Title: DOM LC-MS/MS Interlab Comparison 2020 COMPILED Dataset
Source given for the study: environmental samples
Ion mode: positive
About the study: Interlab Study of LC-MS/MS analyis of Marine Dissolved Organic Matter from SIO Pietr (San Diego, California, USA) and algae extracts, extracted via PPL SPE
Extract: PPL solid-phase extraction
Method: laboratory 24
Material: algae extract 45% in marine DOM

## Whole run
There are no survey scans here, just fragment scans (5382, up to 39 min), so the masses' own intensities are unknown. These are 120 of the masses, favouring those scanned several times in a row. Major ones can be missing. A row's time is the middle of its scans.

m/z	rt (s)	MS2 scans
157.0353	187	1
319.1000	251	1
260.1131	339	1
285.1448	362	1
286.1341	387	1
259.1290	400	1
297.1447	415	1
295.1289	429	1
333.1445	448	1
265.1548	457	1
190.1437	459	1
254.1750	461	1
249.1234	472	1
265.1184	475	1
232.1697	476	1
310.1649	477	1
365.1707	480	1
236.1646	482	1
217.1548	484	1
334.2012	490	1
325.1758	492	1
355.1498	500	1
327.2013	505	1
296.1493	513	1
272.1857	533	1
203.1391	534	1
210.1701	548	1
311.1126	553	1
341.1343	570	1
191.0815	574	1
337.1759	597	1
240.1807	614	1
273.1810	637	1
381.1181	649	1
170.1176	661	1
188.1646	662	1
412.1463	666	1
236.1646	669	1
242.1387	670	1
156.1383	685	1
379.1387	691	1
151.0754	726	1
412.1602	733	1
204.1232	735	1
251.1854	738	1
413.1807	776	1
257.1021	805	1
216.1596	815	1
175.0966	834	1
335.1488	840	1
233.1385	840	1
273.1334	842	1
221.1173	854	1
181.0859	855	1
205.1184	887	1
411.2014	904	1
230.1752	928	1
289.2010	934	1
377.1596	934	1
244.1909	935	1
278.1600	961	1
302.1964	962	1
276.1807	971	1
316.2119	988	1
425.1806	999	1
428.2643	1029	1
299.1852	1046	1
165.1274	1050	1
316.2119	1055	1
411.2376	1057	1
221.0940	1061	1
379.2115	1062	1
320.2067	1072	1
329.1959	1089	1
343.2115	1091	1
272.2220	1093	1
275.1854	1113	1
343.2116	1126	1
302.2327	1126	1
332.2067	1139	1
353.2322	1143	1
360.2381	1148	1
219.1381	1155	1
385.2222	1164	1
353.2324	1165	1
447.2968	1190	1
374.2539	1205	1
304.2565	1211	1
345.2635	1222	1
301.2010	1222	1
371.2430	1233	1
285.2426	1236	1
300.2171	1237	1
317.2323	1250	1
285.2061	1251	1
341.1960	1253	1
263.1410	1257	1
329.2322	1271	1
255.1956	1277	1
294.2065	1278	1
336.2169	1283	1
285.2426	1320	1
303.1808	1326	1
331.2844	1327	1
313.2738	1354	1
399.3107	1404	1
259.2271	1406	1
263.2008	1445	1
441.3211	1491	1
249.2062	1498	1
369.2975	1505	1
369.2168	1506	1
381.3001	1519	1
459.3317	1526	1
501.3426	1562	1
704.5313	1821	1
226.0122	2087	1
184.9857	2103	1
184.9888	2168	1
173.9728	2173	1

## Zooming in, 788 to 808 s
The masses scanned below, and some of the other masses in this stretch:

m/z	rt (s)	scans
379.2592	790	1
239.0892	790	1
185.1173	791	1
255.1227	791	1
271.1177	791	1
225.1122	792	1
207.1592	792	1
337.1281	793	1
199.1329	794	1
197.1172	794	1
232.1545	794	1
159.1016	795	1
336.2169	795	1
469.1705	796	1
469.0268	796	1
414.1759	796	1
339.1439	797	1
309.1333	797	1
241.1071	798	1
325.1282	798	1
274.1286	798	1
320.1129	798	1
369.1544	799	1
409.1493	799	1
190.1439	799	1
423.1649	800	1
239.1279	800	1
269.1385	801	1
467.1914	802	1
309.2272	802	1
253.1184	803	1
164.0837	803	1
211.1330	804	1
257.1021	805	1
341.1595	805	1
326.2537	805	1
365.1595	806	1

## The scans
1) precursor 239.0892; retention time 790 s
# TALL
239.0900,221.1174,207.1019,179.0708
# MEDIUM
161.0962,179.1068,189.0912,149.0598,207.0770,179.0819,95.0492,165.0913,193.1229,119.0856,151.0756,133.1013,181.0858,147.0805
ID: The ion is C10H16NaO5+. This ion alone may not settle the call.

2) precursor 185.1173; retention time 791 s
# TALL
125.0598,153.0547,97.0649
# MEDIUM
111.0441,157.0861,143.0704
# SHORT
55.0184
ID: C10H17O3+; most likely C10H16O3 as [M+H]+. No structure assigned. (p = 0.83).
Fragment ions:
97.0649: C6H9O+ (loss of C4H8O2)
111.0441: C6H7O2+ (loss of C4H10O)
125.0598: C7H9O2+ (loss of C3H8O)
143.0704: C7H11O3+ (loss of C3H6)
157.0861: C8H13O3+ (loss of C2H4)

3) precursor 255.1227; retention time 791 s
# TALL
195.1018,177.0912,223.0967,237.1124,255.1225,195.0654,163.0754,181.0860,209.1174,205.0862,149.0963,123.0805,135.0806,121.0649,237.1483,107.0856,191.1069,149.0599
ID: C13H19O5+; most likely C13H18O5 as [M+H]+. No structure assigned. (p = 0.87).
Fragment ions:
107.0856: C8H11+ (loss of C5H8O5)
121.0649: C8H9O+ (loss of C5H10O4)
123.0805: C8H11O+ (loss of C5H8O4)
135.0806: C9H11O+ (loss of C4H8O4)
149.0599: C9H9O2+ (loss of C4H10O3)
149.0963: C10H13O+ (loss of C3H6O4)
163.0754: C10H11O2+ (loss of C3H8O3)
177.0912: C11H13O2+ (loss of C2H6O3)
181.0860: C10H13O3+ (loss of C3H6O2)
191.1069: C12H15O2+ (loss of CH2O2 + H2O)
195.0654: C10H11O4+ (loss of C3H8O)
195.1018: C11H15O3+ (loss of C2H4O2)
205.0862: C12H13O3+
209.1174: C12H17O3+ (loss of CH2O2)
223.0967: C12H15O4+ (loss of CH4O)
237.1124: C13H17O4+ (loss of H2O)
255.1225: C13H19O5+ (precursor)

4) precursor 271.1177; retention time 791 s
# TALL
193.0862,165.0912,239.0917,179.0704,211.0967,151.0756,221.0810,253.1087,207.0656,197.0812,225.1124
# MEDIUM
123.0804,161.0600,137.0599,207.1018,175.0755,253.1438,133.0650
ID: The ion is C13H19O6+. (p = 1.00).
Fragment ions:
123.0804: C8H11O+ (loss of C5H8O5)
133.0650: C9H9O+ (loss of C4H10O5)
137.0599: C8H9O2+ (loss of C5H10O4)
151.0756: C9H11O2+ (loss of C4H8O4)
161.0600: C10H9O2+
165.0912: C10H13O2+ (loss of C3H6O4)
175.0755: C11H11O2+
179.0704: C10H11O3+ (loss of C3H8O3)
193.0862: C11H13O3+ (loss of C2H6O3)
197.0812: C10H13O4+ (loss of C3H6O2)
207.0656: C11H11O4+
207.1018: C12H15O3+ (loss of CH2O2 + H2O)
211.0967: C11H15O4+ (loss of C2H4O2)
221.0810: C12H13O4+
225.1124: C12H17O4+ (loss of CH2O2)
239.0917: C12H15O5+ (loss of CH4O)

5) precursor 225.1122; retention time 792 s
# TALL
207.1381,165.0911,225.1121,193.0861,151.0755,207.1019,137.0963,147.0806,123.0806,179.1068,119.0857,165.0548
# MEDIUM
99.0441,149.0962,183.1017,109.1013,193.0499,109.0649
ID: C12H17O4+; most likely C12H16O4 as [M+H]+. No structure assigned. (p = 0.85).
Fragment ions:
99.0441: C5H7O2+ (loss of C7H10O2)
109.0649: C7H9O+ (loss of C5H8O3)
109.1013: C8H13+ (loss of C4H4O4)
119.0857: C9H11+ (loss of C3H6O4)
123.0806: C8H11O+ (loss of C4H6O3)
137.0963: C9H13O+ (loss of C3H4O3)
147.0806: C10H11O+ (loss of C2H6O3)
149.0962: C10H13O+ (loss of C2H4O3)
151.0755: C9H11O2+ (loss of C3H6O2)
165.0548: C9H9O3+ (loss of C3H8O)
165.0911: C10H13O2+ (loss of C2H4O2)
179.1068: C11H15O2+ (loss of CH2O2)
183.1017: C10H15O3+ (loss of C2H2O)
193.0861: C11H13O3+ (loss of CH4O)
207.1019: C12H15O3+ (loss of H2O)
225.1121: C12H17O4+ (precursor)

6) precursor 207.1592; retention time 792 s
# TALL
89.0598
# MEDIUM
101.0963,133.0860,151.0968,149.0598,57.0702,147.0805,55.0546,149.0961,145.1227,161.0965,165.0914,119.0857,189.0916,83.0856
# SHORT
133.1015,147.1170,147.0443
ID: [M+H]+ of C10H22O4; best candidate, uncertain: Triethylene glycol monobutyl ether, CCCCOCCOCCOCCO. (p = 0.63). Likely class: Organooxygen compounds.
Structure candidates for C10H22O4 [M+H]+, most likely first:
0.63 Triethylene glycol monobutyl ether, CCCCOCCOCCOCCO
0.37 other
Fragment ions:
55.0546: C4H7+
57.0702: C4H9+ (loss of C6H14O4)
83.0856: C6H11+
89.0598: C4H9O2+ (loss of C6H14O2)
101.0963: C6H13O+ (loss of C4H10O3)
119.0857: C9H11+
133.0860: C6H13O3+ (loss of C4H10O)
145.1227: C8H17O2+ (loss of C2H6O2)
151.0968: C6H15O4+ (loss of C4H8)

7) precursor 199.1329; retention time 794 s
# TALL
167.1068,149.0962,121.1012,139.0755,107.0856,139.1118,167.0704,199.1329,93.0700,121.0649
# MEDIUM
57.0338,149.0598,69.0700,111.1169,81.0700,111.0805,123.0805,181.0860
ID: C11H19O3+; most likely C11H18O3 as [M+H]+. No structure assigned. (p = 0.78).
Fragment ions:
57.0338: C3H5O+ (loss of C8H14O2)
69.0700: C5H9+ (loss of C6H10O3)
81.0700: C6H9+ (loss of C5H10O3)
93.0700: C7H9+ (loss of C4H10O3)
107.0856: C8H11+ (loss of C3H8O3)
111.0805: C7H11O+ (loss of C4H8O2)
111.1169: C8H15+ (loss of C3H4O3)
121.0649: C8H9O+
121.1012: C9H13+ (loss of C2H6O3)
123.0805: C8H11O+ (loss of C3H8O2)
139.0755: C8H11O2+ (loss of C3H8O)
139.1118: C9H15O+ (loss of C2H4O2)
149.0962: C10H13O+
167.1068: C10H15O2+ (loss of CH4O)
199.1329: C11H19O3+ (precursor)

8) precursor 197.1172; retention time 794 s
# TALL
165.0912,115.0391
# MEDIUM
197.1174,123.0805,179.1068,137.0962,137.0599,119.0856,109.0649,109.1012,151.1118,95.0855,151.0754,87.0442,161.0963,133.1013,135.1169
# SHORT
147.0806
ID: Level 3: related to the [M+H]+ ion of Methyl jasmonate, CCC=CCC1C(=O)CCC1CC(=O)OC, with -C2H4 (-28.0313 Da). Formula C11H16O3, [M+H]+. Treat the relationship as a lead only.
Fragment ions:
95.0855: C7H11+ (loss of C4H6O3)
109.0649: C7H9O+ (loss of C4H8O2)
109.1012: C8H13+ (loss of C3H4O3)
119.0856: C9H11+ (loss of C2H6O3)
123.0805: C8H11O+ (loss of C3H6O2)
133.1013: C10H13+ (loss of CH2O2 + H2O)
137.0599: C8H9O2+ (loss of C3H8O)
137.0962: C9H13O+ (loss of C2H4O2)
147.0806: C10H11O+
151.0754: C9H11O2+ (loss of C2H6O)
151.1118: C10H15O+ (loss of CH2O2)
161.0963: C11H13O+ (loss of 2 H2O)
165.0912: C10H13O2+ (loss of CH4O)
179.1068: C11H15O2+ (loss of H2O)
197.1174: C11H17O3+ (precursor)

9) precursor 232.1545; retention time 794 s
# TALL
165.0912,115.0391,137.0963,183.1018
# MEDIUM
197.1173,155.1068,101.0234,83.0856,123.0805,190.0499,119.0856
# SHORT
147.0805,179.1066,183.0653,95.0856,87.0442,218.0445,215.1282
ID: The ion is C11H22NO4+. (p = 1.00).
Fragment ions:
83.0856: C6H11+ (loss of C5H11NO4)
101.0234: C4H5O3+ (loss of C7H17NO)
115.0391: C5H7O3+ (loss of C6H15NO)
119.0856: C9H11+
123.0805: C8H11O+
137.0963: C9H13O+
147.0805: C10H11O+
155.1068: C9H15O2+ (loss of C2H7NO2)
165.0912: C10H13O2+
179.1066: C11H15O2+ (loss of 2 H2O + NH3)
183.1018: C10H15O3+
197.1173: C11H17O3+ (loss of H2O + NH3)

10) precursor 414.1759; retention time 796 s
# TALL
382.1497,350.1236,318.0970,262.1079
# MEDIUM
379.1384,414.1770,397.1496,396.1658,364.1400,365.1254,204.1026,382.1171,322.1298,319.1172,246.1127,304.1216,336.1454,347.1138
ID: Ion formula probably C19H28NO9+. (p = 0.72).
Fragment ions:
204.1026: C12H14NO2+
246.1127: C14H16NO3+ (loss of C5H12O6)
262.1079: C14H16NO4+ (loss of C5H12O5)
318.0970: C16H16NO6+
319.1172: C17H19O6+
322.1298: C16H20NO6+ (loss of C3H8O3)
336.1454: C17H22NO6+ (loss of C2H6O3)
347.1138: C18H19O7+
350.1236: C17H20NO7+
364.1400: C18H22NO7+
379.1384: C19H23O8+ (loss of H2O + NH3)
382.1497: C18H24NO8+ (loss of CH4O)
396.1658: C19H26NO8+ (loss of H2O)
397.1496: C19H25O9+ (loss of NH3)
414.1770: C19H28NO9+ (precursor)

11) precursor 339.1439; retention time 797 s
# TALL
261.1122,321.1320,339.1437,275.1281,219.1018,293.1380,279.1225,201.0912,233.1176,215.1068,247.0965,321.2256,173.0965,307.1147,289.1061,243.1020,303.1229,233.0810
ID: C17H23O7+; most likely C17H22O7 as [M+H]+. No structure assigned. (p = 0.96).
Fragment ions:
173.0965: C12H13O+ (loss of C5H10O6)
201.0912: C13H13O2+ (loss of C4H10O5)
215.1068: C14H15O2+ (loss of C3H8O5)
219.1018: C13H15O3+ (loss of C4H8O4)
233.0810: C13H13O4+ (loss of C4H10O3)
233.1176: C14H17O3+ (loss of C3H6O4)
243.1020: C15H15O3+
247.0965: C14H15O4+ (loss of C3H8O3)
261.1122: C15H17O4+ (loss of C2H6O3)
275.1281: C16H19O4+ (loss of CH2O2 + H2O)
279.1225: C15H19O5+ (loss of C2H4O2)
293.1380: C16H21O5+ (loss of CH2O2)
303.1229: C17H19O5+ (loss of 2 H2O)
339.1437: C17H23O7+ (precursor)

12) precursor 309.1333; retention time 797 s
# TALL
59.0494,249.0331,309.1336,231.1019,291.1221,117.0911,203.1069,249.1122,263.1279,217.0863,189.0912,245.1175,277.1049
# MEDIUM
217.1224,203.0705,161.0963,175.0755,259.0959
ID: The ion is C16H21O6+. (p = 1.00).
Fragment ions:
59.0494: C3H7O+
117.0911: C6H13O2+ (loss of C10H8O4)
161.0963: C11H13O+ (loss of C5H8O5)
175.0755: C11H11O2+ (loss of C5H10O4)
189.0912: C12H13O2+ (loss of C4H8O4)
203.0705: C12H11O3+ (loss of C4H10O3)
203.1069: C13H15O2+ (loss of C3H6O4)
217.0863: C13H13O3+ (loss of C3H8O3)
217.1224: C14H17O2+ (loss of C2H4O4)
231.1019: C14H15O3+ (loss of C2H6O3)
245.1175: C15H17O3+ (loss of CH2O2 + H2O)
249.1122: C14H17O4+ (loss of C2H4O2)
259.0959: C15H15O4+
263.1279: C15H19O4+ (loss of CH2O2)
291.1221: C16H19O5+ (loss of H2O)
309.1336: C16H21O6+ (precursor)

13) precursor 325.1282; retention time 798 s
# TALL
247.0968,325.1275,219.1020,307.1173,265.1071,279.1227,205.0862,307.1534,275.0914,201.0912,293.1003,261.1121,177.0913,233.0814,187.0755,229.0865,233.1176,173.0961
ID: C16H21O7+; most likely C16H20O7 as [M+H]+. No structure assigned. (p = 0.87).
Fragment ions:
173.0961: C12H13O+ (loss of C4H8O6)
177.0913: C11H13O2+ (loss of C5H8O5)
187.0755: C12H11O2+ (loss of C4H10O5)
201.0912: C13H13O2+ (loss of C3H8O5)
205.0862: C12H13O3+ (loss of C4H8O4)
219.1020: C13H15O3+ (loss of C3H6O4)
229.0865: C14H13O3+
233.0814: C13H13O4+ (loss of C3H8O3)
233.1176: C14H17O3+ (loss of C2H4O4)
247.0968: C14H15O4+ (loss of C2H6O3)
261.1121: C15H17O4+ (loss of CH2O2 + H2O)
265.1071: C14H17O5+ (loss of C2H4O2)
275.0914: C15H15O5+
279.1227: C15H19O5+ (loss of CH2O2)
307.1173: C16H19O6+ (loss of H2O)
325.1275: C16H21O7+ (precursor)

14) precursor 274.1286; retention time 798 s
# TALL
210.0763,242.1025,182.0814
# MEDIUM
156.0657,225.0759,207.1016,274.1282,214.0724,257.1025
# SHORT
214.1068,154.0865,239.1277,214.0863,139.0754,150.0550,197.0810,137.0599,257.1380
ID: The ion is C12H20NO6+. (p = 0.99).
Fragment ions:
139.0754: C8H11O2+ (loss of C4H9NO4)
154.0865: C8H12NO2+ (loss of C4H8O4)
156.0657: C7H10NO3+ (loss of C5H10O3)
182.0814: C9H12NO3+ (loss of C3H8O3)
210.0763: C10H12NO4+
214.1068: C10H16NO4+ (loss of C2H4O2)
225.0759: C11H13O5+
242.1025: C11H16NO5+ (loss of CH4O)
257.1025: C12H17O6+ (loss of NH3)
274.1282: C12H20NO6+ (precursor)

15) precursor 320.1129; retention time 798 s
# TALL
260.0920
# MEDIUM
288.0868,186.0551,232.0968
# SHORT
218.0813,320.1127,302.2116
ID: C16H18NO6+; most likely C16H17NO6 as [M+H]+. No structure assigned. (p = 0.90).
Fragment ions:
186.0551: C11H8NO2+ (loss of C5H10O4)
232.0968: C13H14NO3+ (loss of C3H4O3)
260.0920: C14H14NO4+ (loss of C2H4O2)
288.0868: C15H14NO5+ (loss of CH4O)
320.1127: C16H18NO6+ (precursor)

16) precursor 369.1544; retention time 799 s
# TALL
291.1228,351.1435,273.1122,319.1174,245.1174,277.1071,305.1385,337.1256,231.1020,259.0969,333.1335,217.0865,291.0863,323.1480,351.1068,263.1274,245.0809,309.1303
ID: C18H25O8+; most likely C18H24O8 as [M+H]+. No structure assigned. (p = 0.89).
Fragment ions:
217.0865: C13H13O3+ (loss of C5H12O5)
231.1020: C14H15O3+ (loss of C4H10O5)
245.1174: C15H17O3+ (loss of C3H8O5)
259.0969: C15H15O4+
263.1274: C15H19O4+ (loss of C3H6O4)
273.1122: C16H17O4+
277.1071: C15H17O5+ (loss of C3H8O3)
291.0863: C15H15O6+
291.1228: C16H19O5+ (loss of C2H6O3)
305.1385: C17H21O5+ (loss of CH2O2 + H2O)
319.1174: C17H19O6+
333.1335: C18H21O6+ (loss of 2 H2O)
351.1435: C18H23O7+ (loss of H2O)

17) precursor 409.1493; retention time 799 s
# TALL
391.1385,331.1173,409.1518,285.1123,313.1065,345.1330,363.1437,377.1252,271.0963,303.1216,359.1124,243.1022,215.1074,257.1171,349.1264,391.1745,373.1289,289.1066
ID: C20H25O9+; most likely C20H24O9 as [M+H]+. No structure assigned. (p = 0.96).
Fragment ions:
215.1074: C14H15O2+ (loss of C6H10O7)
243.1022: C15H15O3+ (loss of C5H10O6)
257.1171: C16H17O3+ (loss of C4H8O6)
271.0963: C16H15O4+ (loss of C4H10O5)
285.1123: C17H17O4+ (loss of C3H8O5)
289.1066: C16H17O5+ (loss of C4H8O4)
313.1065: C18H17O5+
331.1173: C18H19O6+ (loss of C2H6O3)
345.1330: C19H21O6+ (loss of CH2O2 + H2O)
359.1124: C19H19O7+
363.1437: C19H23O7+ (loss of CH2O2)
373.1289: C20H21O7+ (loss of 2 H2O)
391.1385: C20H23O8+ (loss of H2O)
409.1518: C20H25O9+ (precursor)

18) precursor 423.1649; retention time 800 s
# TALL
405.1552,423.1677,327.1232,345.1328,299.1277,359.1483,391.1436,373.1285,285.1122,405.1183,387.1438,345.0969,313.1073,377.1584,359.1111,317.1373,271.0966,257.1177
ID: C21H27O9+; most likely C21H26O9 as [M+H]+. No structure assigned. (p = 0.88).
Fragment ions:
257.1177: C16H17O3+ (loss of C5H10O6)
271.0966: C16H15O4+ (loss of C5H12O5)
285.1122: C17H17O4+ (loss of C4H10O5)
299.1277: C18H19O4+ (loss of C3H8O5)
313.1073: C18H17O5+
327.1232: C19H19O5+
345.0969: C18H17O7+
345.1328: C19H21O6+ (loss of C2H6O3)
359.1483: C20H23O6+ (loss of CH2O2 + H2O)
373.1285: C20H21O7+
387.1438: C21H23O7+ (loss of 2 H2O)
405.1552: C21H25O8+ (loss of H2O)
423.1677: C21H27O9+ (precursor)

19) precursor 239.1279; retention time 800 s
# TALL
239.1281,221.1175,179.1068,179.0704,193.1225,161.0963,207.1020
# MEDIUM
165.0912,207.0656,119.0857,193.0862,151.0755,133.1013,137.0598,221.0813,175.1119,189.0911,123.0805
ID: The ion is C13H19O4+. (p = 1.00).
Fragment ions:
119.0857: C9H11+ (loss of C4H8O4)
123.0805: C8H11O+ (loss of C5H8O3)
133.1013: C10H13+ (loss of C3H6O4)
137.0598: C8H9O2+ (loss of C5H10O2)
151.0755: C9H11O2+ (loss of C4H8O2)
161.0963: C11H13O+ (loss of C2H6O3)
165.0912: C10H13O2+ (loss of C3H6O2)
175.1119: C12H15O+ (loss of CH2O2 + H2O)
179.0704: C10H11O3+ (loss of C3H8O)
179.1068: C11H15O2+ (loss of C2H4O2)
189.0911: C12H13O2+
193.0862: C11H13O3+ (loss of C2H6O)
193.1225: C12H17O2+ (loss of CH2O2)
207.1020: C12H15O3+ (loss of CH4O)
221.1175: C13H17O3+ (loss of H2O)
239.1281: C13H19O4+ (precursor)

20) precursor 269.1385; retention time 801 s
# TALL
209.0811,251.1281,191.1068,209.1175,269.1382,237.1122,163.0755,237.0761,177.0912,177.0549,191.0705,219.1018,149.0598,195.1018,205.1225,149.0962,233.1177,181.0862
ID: The ion is C14H21O5+. (p = 1.00).
Fragment ions:
149.0598: C9H9O2+ (loss of C5H12O3)
149.0962: C10H13O+ (loss of C4H8O4)
163.0755: C10H11O2+ (loss of C4H10O3)
177.0912: C11H13O2+ (loss of C3H8O3)
181.0862: C10H13O3+ (loss of C4H8O2)
191.0705: C11H11O3+
191.1068: C12H15O2+ (loss of C2H6O3)
195.1018: C11H15O3+ (loss of C3H6O2)
205.1225: C13H17O2+ (loss of CH2O2 + H2O)
209.0811: C11H13O4+ (loss of C3H8O)
209.1175: C12H17O3+ (loss of C2H4O2)
219.1018: C13H15O3+
233.1177: C14H17O3+ (loss of 2 H2O)
237.1122: C13H17O4+ (loss of CH4O)
251.1281: C14H19O4+ (loss of H2O)
269.1382: C14H21O5+ (precursor)

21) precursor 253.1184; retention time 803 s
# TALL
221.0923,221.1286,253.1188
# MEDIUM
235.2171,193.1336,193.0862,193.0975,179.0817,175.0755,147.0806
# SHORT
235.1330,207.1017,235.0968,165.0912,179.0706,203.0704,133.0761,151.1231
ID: C12H17N2O4+; most likely C12H16N2O4 as [M+H]+. No structure assigned. (p = 0.95).
Structure candidates for C12H16N2O4 [M+H]+, most likely first:
0.05 COC(=O)CCc1cnc(CCC(=O)OC)nc1
0.05 methyl 3-[5-(3-methoxy-3-oxopropyl)pyrazin-2-yl]propanoate, COC(=O)CCc1cnc(CCC(=O)OC)cn1
0.90 other
Fragment ions:
147.0806: C10H11O+ (loss of C2H6N2O3)
175.0755: C11H11O2+ (loss of CH6N2O2)
179.0817: C9H11N2O2+ (loss of C3H6O2)
193.0862: C11H13O3+ (loss of CH4N2O)
193.0975: C10H13N2O2+ (loss of C2H4O2)
221.0923: C11H13N2O3+ (loss of CH4O)
253.1188: C12H17N2O4+ (precursor)

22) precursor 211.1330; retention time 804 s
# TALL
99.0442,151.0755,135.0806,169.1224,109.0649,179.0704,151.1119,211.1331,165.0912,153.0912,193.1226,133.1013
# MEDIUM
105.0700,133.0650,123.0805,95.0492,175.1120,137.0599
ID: The ion is C12H19O3+. (p = 1.00).
Fragment ions:
95.0492: C6H7O+ (loss of C6H12O2)
99.0442: C5H7O2+ (loss of C7H12O)
105.0700: C8H9+ (loss of C4H10O3)
109.0649: C7H9O+ (loss of C5H10O2)
123.0805: C8H11O+ (loss of C4H8O2)
133.0650: C9H9O+
133.1013: C10H13+ (loss of C2H6O3)
135.0806: C9H11O+ (loss of C3H8O2)
137.0599: C8H9O2+ (loss of C4H10O)
151.0755: C9H11O2+ (loss of C3H8O)
151.1119: C10H15O+ (loss of C2H4O2)
153.0912: C9H13O2+ (loss of C3H6O)
165.0912: C10H13O2+ (loss of C2H6O)
169.1224: C10H17O2+ (loss of C2H2O)
175.1120: C12H15O+ (loss of 2 H2O)
193.1226: C12H17O2+ (loss of H2O)
211.1331: C12H19O3+ (precursor)

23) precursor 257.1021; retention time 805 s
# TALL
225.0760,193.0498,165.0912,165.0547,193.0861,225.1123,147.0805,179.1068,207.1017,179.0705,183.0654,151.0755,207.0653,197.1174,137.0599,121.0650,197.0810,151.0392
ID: C12H17O6+; most likely C12H16O6 as [M+H]+. No structure assigned. (p = 0.96).
Fragment ions:
121.0650: C8H9O+ (loss of C4H8O5)
137.0599: C8H9O2+ (loss of C4H8O4)
147.0805: C10H11O+ (loss of C2H6O5)
151.0392: C8H7O3+ (loss of C4H10O3)
151.0755: C9H11O2+ (loss of C3H6O4)
165.0547: C9H9O3+ (loss of C3H8O3)
165.0912: C10H13O2+ (loss of C2H4O4)
179.0705: C10H11O3+ (loss of C2H6O3)
179.1068: C11H15O2+ (loss of CH2O4)
183.0654: C9H11O4+ (loss of C3H6O2)
193.0498: C10H9O4+
193.0861: C11H13O3+ (loss of CH2O2 + H2O)
197.0810: C10H13O4+ (loss of C2H4O2)
207.0653: C11H11O4+
225.0760: C11H13O5+ (loss of CH4O)

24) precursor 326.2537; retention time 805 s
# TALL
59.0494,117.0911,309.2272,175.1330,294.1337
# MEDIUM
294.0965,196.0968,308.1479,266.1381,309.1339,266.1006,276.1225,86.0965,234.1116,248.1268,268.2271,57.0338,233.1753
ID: [M+NH4]+ of C15H32O6; probably PPG (5), CC(O)COC(C)COC(C)COC(C)COC(C)CO or a near isomer. (p = 0.81). Likely class: Organooxygen compounds.
Structure candidates for C15H32O6 [M+NH4]+, most likely first:
0.39 PPG (5), CC(O)COC(C)COC(C)COC(C)COC(C)CO
0.07 OCCCOCCCOCCCOCCCOCCCO
0.05 CC(O)COC(C)COCC(C)OCC(C)OCC(C)O
0.04 CC(O)COCC(C)OC(C)COCC(C)OC(C)CO
0.45 other
Fragment ions:
57.0338: C3H5O+
59.0494: C3H7O+
117.0911: C6H13O2+
175.1330: C9H19O3+
233.1753: C12H25O4+
309.2272: C15H33O6+ (loss of NH3)

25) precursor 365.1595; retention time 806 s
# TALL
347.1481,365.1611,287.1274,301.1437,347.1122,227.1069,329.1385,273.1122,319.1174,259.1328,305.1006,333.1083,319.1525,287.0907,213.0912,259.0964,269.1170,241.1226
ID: C19H25O7+; most likely C19H24O7 as [M+H]+. No structure assigned. (p = 0.95).
Fragment ions:
213.0912: C14H13O2+ (loss of C5H12O5)
227.1069: C15H15O2+ (loss of C4H10O5)
241.1226: C16H17O2+ (loss of C3H8O5)
259.0964: C15H15O4+ (loss of C4H10O3)
259.1328: C16H19O3+ (loss of C3H6O4)
269.1170: C17H17O3+
273.1122: C16H17O4+ (loss of C3H8O3)
287.1274: C17H19O4+ (loss of C2H6O3)
301.1437: C18H21O4+ (loss of CH2O2 + H2O)
319.1174: C17H19O6+ (loss of C2H6O)
329.1385: C19H21O5+ (loss of 2 H2O)
365.1611: C19H25O7+ (precursor)

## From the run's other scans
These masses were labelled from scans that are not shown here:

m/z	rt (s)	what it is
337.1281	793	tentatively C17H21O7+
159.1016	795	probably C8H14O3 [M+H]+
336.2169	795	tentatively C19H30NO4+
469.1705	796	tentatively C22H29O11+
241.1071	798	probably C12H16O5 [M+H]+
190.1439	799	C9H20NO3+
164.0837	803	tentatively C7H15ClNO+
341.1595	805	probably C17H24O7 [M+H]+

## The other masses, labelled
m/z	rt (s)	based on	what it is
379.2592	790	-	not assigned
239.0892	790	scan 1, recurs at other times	probably C10H16NaO5+ (perhaps background, or a peak's tail)
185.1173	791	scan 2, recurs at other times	probably C10H16O3 [M+H]+ (perhaps background, or a peak's tail)
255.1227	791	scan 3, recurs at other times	probably C13H18O5 [M+H]+ (perhaps background, or a peak's tail)
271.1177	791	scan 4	C13H19O6+
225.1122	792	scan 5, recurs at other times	probably C12H16O4 [M+H]+ (perhaps background, or a peak's tail)
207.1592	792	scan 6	tentatively Triethylene glycol monobutyl ether, C10H22O4 [M+H]+, usually a lab contaminant
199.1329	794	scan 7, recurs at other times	probably C11H18O3 [M+H]+ (perhaps background, or a peak's tail)
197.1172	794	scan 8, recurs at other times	probably C11H16O3 [M+H]+ (perhaps background, or a peak's tail)
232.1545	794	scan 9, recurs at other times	C11H22NO4+ (perhaps background, or a peak's tail)
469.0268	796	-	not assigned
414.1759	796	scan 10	tentatively C19H28NO9+
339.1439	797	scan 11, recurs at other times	probably C17H22O7 [M+H]+ (perhaps background, or a peak's tail)
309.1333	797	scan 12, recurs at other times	C16H21O6+ (perhaps background, or a peak's tail)
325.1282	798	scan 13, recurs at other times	probably C16H20O7 [M+H]+ (perhaps background, or a peak's tail)
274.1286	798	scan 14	C12H20NO6+
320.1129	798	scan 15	probably C16H17NO6 [M+H]+
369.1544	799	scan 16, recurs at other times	probably C18H24O8 [M+H]+ (perhaps background, or a peak's tail)
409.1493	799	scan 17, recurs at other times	probably C20H24O9 [M+H]+ (perhaps background, or a peak's tail)
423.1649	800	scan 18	probably C21H26O9 [M+H]+
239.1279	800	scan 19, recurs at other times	C13H19O4+ (perhaps background, or a peak's tail)
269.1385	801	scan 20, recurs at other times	C14H21O5+ (perhaps background, or a peak's tail)
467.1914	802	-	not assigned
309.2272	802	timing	probably [M+H]+ of the molecule that gives 326.2537 (likely PPG (5) or an isomer), usually a lab contaminant
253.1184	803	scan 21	probably C12H16N2O4 [M+H]+
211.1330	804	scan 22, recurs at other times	C12H19O3+ (perhaps background, or a peak's tail)
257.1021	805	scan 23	probably C12H16O6 [M+H]+
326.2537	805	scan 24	likely PPG (5) or an isomer, C15H32O6 [M+NH4]+, usually a lab contaminant
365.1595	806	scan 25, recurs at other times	probably C19H24O7 [M+H]+ (perhaps background, or a peak's tail)

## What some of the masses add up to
- At 805 s, 2 masses probably come from one molecule, likely PPG (5) or an isomer (C15H32O6), usually a lab contaminant: 326.2537 [M+NH4]+ and 309.2272 [M+H]+.